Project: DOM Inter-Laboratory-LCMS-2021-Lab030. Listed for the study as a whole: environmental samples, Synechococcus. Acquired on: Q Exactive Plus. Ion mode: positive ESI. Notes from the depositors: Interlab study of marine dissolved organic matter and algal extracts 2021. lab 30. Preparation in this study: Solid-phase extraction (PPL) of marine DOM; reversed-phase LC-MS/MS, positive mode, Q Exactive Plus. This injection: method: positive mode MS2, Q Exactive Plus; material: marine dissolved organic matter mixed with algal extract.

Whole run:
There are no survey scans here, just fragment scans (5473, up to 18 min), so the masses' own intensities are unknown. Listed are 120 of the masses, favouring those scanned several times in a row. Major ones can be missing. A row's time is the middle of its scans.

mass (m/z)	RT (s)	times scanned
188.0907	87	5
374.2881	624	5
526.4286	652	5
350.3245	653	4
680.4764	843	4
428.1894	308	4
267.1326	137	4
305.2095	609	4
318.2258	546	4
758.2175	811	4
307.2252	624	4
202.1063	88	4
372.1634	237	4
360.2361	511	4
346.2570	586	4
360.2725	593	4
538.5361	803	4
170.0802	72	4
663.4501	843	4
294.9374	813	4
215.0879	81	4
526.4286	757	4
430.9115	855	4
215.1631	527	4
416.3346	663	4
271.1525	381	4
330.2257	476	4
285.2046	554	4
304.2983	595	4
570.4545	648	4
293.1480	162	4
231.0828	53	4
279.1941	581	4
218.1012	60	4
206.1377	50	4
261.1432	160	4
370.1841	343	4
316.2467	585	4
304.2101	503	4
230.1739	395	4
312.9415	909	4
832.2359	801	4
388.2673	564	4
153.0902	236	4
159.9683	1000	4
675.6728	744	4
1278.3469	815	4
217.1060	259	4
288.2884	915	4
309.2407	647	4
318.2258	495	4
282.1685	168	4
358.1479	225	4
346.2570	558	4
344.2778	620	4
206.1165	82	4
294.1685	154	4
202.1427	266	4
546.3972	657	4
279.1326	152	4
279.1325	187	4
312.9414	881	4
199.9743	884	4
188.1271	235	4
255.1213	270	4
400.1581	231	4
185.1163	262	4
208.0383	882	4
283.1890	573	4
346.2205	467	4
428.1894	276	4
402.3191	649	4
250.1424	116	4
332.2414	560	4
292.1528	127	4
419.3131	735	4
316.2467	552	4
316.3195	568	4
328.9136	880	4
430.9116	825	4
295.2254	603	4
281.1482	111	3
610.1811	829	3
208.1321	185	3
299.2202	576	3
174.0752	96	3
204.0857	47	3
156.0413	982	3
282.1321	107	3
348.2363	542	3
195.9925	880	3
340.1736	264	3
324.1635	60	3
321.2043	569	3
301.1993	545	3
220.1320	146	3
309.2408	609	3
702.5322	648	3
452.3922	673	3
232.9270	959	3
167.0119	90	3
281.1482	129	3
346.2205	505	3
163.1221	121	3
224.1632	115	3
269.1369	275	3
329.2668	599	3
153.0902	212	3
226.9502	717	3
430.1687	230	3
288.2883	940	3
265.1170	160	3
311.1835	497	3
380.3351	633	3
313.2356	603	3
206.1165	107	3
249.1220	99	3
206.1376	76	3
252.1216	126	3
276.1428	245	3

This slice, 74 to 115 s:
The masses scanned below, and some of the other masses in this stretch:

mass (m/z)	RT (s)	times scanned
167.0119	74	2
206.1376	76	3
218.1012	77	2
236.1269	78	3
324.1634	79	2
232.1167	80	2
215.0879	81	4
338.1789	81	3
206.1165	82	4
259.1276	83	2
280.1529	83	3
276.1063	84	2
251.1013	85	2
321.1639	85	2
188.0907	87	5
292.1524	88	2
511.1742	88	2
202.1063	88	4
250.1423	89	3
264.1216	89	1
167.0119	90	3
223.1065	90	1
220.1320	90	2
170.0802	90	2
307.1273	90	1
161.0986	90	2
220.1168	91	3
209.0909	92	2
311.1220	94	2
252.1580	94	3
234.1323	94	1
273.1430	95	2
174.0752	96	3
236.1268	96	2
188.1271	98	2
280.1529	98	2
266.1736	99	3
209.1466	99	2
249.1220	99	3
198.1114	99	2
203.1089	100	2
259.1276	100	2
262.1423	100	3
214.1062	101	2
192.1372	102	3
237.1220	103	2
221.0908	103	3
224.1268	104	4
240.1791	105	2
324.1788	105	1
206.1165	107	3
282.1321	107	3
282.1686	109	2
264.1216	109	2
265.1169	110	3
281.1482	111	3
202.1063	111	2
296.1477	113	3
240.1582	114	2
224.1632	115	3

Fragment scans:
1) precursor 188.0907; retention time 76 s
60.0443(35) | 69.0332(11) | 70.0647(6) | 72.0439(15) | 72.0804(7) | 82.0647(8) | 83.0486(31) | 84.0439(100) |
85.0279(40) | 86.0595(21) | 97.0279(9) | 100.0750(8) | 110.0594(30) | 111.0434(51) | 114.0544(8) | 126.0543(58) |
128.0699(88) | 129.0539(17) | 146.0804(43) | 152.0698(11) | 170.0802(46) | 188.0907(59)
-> Composition C8H14NO4+; not identified further. Estimated probability 1.00. Likely class: Organooxygen compounds. May be an in-source fragment.

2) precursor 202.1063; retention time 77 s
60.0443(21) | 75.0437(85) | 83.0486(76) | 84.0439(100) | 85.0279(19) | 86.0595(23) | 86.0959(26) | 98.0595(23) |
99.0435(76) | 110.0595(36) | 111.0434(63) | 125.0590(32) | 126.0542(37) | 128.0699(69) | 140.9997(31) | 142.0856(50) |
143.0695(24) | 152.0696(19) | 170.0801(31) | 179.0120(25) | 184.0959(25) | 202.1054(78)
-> Composition C9H16NO4+; not identified further. Estimated probability 1.00.

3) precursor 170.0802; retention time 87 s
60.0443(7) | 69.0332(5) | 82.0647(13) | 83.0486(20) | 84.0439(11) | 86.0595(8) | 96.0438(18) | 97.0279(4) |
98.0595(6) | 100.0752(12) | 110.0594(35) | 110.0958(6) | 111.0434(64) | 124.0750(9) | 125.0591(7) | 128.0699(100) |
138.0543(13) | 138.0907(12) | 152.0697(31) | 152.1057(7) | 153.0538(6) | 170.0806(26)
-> Composition C8H12NO3+; not identified further. May be an in-source fragment. Estimated probability 1.00.

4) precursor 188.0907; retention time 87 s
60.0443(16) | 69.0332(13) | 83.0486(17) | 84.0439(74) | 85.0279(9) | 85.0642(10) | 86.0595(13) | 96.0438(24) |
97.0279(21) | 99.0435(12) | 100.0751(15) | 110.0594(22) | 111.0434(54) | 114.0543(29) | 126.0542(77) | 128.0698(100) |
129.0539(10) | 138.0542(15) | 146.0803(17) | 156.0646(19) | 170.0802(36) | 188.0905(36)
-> Level 3: related to the [M+H]+ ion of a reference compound, CCC(=O)NC(CCC(=O)O)C(=O)O, with -O (-15.9949 Da). Ion C8H14NO4+, neutral C8H13NO4. Treat the relationship as a lead only.

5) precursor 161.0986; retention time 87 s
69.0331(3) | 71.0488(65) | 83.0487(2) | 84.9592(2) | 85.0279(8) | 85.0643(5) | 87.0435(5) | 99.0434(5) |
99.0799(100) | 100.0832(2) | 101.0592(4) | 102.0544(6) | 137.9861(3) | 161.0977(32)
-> Composition C8H17OS+; not identified further. Estimated probability 1.00.
Possible structures for C8H17OS [M]+ (probability):
  6% CCCC(=O)CC[S+](C)C (in silico)
  4% CC(=O)CCCC[S+](C)C (in silico)
  3% CC(C)C(=O)CC[S+](C)C (in silico)
  87% something else

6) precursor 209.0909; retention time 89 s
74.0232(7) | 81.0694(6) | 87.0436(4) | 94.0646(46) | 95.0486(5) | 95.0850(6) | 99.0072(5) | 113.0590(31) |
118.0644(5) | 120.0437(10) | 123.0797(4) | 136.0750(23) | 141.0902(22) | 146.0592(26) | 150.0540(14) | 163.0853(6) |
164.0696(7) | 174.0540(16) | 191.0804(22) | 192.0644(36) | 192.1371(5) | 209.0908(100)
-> C10H12N2O3, [M+H]+: Kynurenine or an isomer (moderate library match). Nc1ccccc1C(=O)CC(N)C(=O)O. Belongs to Organic oxygen compounds / Organooxygen compounds.

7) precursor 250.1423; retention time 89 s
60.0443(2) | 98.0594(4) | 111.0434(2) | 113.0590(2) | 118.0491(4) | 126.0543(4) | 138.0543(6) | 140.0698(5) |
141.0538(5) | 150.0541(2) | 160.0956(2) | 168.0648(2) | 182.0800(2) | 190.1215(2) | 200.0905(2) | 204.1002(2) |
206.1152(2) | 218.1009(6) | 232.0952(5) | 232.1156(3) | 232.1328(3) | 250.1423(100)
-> Composition C14H20NO3+; not identified further. Estimated probability 1.00.

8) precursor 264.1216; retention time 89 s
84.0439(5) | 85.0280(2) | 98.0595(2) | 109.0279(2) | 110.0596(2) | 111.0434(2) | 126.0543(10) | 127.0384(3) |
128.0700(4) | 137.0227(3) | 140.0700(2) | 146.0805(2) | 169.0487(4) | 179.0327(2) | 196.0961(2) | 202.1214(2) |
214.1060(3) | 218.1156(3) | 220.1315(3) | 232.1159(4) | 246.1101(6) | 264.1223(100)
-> Composition C14H18NO4+; not identified further. Estimated probability 0.99.

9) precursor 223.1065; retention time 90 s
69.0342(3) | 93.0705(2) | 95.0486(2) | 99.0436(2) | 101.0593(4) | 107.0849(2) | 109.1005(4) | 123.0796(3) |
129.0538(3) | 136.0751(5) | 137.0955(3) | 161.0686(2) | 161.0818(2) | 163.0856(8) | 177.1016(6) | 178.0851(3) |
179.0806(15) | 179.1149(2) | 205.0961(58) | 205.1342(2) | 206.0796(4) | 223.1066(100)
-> Composition C11H15N2O3+; not identified further. Estimated probability 1.00.

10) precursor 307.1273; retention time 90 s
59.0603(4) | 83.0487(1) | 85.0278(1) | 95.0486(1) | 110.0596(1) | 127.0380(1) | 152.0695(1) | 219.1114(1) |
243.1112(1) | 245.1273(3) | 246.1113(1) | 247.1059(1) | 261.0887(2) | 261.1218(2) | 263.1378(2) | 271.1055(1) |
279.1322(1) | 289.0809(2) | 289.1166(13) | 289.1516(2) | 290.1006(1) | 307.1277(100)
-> Composition C15H19N2O5+; not identified further. Estimated probability 1.00.

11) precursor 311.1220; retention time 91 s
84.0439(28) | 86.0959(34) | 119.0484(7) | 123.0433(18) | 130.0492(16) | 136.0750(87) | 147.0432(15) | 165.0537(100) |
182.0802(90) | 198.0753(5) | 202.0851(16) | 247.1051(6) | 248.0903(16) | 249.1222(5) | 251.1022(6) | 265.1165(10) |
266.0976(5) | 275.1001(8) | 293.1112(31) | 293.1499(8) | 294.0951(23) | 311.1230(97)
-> Level 3: C14H18N2O6 | [M+H]+ | Glutamyltyrosine or isomer | NC(CCC(=O)NC(Cc1ccc(O)cc1)C(=O)O)C(=O)O

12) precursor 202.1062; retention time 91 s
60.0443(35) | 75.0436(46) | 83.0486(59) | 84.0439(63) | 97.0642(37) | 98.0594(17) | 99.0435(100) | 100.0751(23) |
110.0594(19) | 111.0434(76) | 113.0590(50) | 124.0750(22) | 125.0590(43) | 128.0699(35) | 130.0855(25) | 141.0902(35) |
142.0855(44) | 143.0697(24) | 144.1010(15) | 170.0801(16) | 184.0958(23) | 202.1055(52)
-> Composition C9H16NO4+; not identified further. May be an in-source fragment. Estimated probability 1.00.

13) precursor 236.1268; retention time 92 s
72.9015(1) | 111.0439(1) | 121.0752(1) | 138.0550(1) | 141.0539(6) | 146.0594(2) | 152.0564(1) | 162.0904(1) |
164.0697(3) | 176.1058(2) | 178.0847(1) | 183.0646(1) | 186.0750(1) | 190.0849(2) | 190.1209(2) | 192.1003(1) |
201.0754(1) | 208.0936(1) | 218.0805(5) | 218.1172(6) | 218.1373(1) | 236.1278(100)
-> Composition C13H18NO3+; not identified further. Estimated probability 0.99.

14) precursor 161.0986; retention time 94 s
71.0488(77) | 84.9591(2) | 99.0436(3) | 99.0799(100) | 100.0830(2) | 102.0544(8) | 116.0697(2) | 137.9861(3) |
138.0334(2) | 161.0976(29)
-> Composition C8H17OS+; not identified further. Estimated probability 1.00.
Possible structures for C8H17OS [M]+ (probability):
  6% CCCC(=O)CC[S+](C)C (in silico)
  4% CC(=O)CCCC[S+](C)C (in silico)
  3% CC(C)C(=O)CC[S+](C)C (in silico)
  87% something else

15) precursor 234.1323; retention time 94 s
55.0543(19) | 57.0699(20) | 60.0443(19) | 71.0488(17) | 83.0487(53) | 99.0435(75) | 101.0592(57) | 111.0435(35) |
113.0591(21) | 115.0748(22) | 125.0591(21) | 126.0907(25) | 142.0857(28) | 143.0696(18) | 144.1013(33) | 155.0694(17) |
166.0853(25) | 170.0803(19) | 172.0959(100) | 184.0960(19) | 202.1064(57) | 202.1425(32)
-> Likely formula C10H19NO5 ([M+H]+, ion C10H20NO5+). Estimated probability 0.83.

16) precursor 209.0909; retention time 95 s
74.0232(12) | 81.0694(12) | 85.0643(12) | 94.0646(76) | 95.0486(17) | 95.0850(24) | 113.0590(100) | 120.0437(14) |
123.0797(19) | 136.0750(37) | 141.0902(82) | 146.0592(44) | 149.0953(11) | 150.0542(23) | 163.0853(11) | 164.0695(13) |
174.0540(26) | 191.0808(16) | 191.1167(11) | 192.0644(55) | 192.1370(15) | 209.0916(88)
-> Precursor loses NH3 to 192.0644, H2O to 191.0808, H2O + NH3 to 174.0540, CH3NO to 164.0695. Likely Kynurenine, Nc1ccccc1C(=O)CC(N)C(=O)O or a close isomer (C10H12N2O3, [M+H]+). Estimated probability 0.85.
Possible structures for C10H12N2O3 [M+H]+ (probability):
  18% Kynurenine, Nc1ccccc1C(=O)CC(N)C(=O)O
  82% something else

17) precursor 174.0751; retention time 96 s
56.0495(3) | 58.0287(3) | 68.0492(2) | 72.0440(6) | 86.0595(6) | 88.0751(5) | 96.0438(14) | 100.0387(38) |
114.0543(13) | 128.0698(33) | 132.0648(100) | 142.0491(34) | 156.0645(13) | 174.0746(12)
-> Likely formula C7H11NO4 ([M+H]+, ion C7H12NO4+). Estimated probability 0.98.

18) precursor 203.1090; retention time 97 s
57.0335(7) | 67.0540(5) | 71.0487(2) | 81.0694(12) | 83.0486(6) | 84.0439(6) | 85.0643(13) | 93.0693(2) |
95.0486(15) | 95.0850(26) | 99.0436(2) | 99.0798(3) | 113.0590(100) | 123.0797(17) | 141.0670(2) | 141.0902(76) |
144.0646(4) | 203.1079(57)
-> Likely formula C10H19O2S ([M]+, ion C10H19O2S+). Estimated probability 0.86.

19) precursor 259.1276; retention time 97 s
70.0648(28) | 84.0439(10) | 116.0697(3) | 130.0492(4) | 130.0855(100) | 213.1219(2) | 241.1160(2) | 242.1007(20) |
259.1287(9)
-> Likely formula C11H18N2O5 ([M+H]+, ion C11H19N2O5+). Estimated probability 1.00. Likely class: Carboxylic acids and derivatives.
Possible structures for C11H18N2O5 [M+H]+ (probability):
  14% COC(=O)C1CCCN1C(=O)CCC(N)C(=O)O (in silico)
  86% something else

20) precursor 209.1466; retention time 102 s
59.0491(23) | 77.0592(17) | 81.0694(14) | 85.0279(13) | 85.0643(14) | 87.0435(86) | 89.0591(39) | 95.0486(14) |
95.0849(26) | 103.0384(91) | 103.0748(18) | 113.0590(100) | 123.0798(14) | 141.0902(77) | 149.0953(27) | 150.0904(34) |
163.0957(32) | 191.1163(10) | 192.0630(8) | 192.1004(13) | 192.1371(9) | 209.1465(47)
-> No confident formula. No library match.

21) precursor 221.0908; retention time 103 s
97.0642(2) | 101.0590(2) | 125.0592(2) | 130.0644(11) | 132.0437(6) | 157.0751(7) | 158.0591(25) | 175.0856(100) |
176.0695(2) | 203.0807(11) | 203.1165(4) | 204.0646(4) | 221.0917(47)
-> Precursor loses H2O to 203.0807, CH2O2 to 175.0856. [M+H]+ of C11H12N2O3; best candidate, uncertain: Oxindolylalanine, NC(CC1C(=O)Nc2ccccc21)C(=O)O. Estimated probability 0.63. Likely class: Indoles and derivatives.
Possible structures for C11H12N2O3 [M+H]+ (probability):
  63% Oxindolylalanine, NC(CC1C(=O)Nc2ccccc21)C(=O)O
  4% O=C(O)C1CC2c3ccccc3NOC2N1
  4% 2-(3-amino-2-oxo-3,4-dihydro-1H-quinolin-4-yl)acetic acid, NC1C(=O)Nc2ccccc2C1CC(=O)O
  3% O=C(O)C1CC2(O)c3ccccc3NC2N1
  26% something else

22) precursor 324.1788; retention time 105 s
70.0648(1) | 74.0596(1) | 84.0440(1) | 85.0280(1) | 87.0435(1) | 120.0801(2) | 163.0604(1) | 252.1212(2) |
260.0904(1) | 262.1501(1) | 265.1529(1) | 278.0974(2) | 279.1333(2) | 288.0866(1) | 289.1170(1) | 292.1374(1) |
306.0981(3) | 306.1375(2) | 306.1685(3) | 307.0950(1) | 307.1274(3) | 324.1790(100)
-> Precursor loses H2O to 306.1685. Ion formula probably C17H26NO5+. The call may need more than this one scan.

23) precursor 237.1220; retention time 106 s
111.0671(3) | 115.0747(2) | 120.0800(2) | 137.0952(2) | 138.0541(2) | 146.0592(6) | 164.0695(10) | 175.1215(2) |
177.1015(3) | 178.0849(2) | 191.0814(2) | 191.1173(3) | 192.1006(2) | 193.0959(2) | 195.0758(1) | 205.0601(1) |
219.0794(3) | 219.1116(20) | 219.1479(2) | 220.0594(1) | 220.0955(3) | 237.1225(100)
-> Likely formula C12H16N2O3 ([M+H]+, ion C12H17N2O3+). Estimated probability 0.83.

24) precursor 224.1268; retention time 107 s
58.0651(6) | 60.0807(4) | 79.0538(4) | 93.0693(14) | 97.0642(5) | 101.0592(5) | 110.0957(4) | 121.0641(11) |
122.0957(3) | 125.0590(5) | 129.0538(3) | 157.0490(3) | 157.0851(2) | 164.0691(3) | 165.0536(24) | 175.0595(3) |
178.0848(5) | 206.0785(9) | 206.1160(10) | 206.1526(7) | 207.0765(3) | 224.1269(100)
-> Composition C12H18NO3+; not identified further. Estimated probability 0.96.

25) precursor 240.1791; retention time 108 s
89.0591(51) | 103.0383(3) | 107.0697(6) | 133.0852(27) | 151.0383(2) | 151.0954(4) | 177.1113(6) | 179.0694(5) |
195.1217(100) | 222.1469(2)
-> Precursor loses C2H7N to 195.1217. [M+NH4]+ of C10H22O5, probably 3,6,9,12-Tetraoxatetradecan-1-ol, CCOCCOCCOCCOCCO. Estimated probability 0.72. Likely class: Organooxygen compounds.
Possible structures for C10H22O5 [M+NH4]+ (probability):
  72% 3,6,9,12-Tetraoxatetradecan-1-ol, CCOCCOCCOCCOCCO
  28% something else

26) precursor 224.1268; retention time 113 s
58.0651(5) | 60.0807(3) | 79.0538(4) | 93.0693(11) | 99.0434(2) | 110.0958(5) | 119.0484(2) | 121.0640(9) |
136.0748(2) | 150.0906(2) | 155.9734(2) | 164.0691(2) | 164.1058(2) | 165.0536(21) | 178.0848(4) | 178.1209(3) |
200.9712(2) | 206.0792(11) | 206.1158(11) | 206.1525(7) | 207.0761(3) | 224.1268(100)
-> Composition C12H18NO3+; not identified further. Estimated probability 1.00.

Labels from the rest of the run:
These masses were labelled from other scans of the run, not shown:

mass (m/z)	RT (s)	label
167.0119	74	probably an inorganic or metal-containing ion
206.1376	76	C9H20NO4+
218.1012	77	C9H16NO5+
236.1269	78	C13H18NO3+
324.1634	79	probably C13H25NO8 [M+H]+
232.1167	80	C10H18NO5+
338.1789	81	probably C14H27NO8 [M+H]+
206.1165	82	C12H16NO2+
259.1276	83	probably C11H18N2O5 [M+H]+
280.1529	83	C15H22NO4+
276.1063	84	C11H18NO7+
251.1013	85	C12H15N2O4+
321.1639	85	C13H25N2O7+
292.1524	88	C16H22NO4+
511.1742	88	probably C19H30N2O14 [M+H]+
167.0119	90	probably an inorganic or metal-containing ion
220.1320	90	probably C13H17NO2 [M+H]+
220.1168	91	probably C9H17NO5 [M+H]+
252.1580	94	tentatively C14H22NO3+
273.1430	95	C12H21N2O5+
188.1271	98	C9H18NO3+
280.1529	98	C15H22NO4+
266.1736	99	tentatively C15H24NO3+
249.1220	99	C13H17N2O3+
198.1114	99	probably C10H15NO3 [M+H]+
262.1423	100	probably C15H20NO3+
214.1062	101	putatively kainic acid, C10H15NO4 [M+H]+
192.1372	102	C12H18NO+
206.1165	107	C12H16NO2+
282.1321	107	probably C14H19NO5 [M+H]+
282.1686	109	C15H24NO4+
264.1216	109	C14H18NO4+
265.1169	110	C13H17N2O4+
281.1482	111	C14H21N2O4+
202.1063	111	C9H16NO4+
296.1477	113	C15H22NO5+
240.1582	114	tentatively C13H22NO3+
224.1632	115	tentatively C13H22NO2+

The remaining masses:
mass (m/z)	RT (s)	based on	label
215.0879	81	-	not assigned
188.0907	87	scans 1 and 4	probably C8H13NO4 [M+H]+
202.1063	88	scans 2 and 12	C9H16NO4+
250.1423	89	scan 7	C14H20NO3+
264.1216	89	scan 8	C14H18NO4+
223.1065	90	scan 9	C11H15N2O3+
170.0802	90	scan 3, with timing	probably [M+H-H2O]+ of the molecule that gives 188.0907 (C8H13NO4)
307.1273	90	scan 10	C15H19N2O5+
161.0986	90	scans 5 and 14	C8H17OS+
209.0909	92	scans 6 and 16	likely Kynurenine or an isomer, C10H12N2O3 [M+H]+
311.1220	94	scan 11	tentatively Glutamyltyrosine or an isomer, C14H18N2O6 [M+H]+
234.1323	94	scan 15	probably C10H19NO5 [M+H]+
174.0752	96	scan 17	probably C7H11NO4 [M+H]+
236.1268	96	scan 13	C13H18NO3+
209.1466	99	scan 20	not assigned
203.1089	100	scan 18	probably C10H19O2S [M]+
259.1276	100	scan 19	probably C11H18N2O5 [M+H]+
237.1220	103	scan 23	probably C12H16N2O3 [M+H]+
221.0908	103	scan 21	tentatively Oxindolylalanine, C11H12N2O3 [M+H]+
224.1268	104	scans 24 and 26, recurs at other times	C12H18NO3+ (perhaps background, or a peak's tail)
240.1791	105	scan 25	likely 3,6,9,12-Tetraoxatetradecan-1-ol, C10H22O5 [M+NH4]+, usually a lab contaminant
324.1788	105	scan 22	tentatively C17H26NO5+

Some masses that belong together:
- At 87 s, 2 masses probably come from one molecule, C8H13NO4: 188.0907 [M+H]+ and 170.0802 [M+H-H2O]+.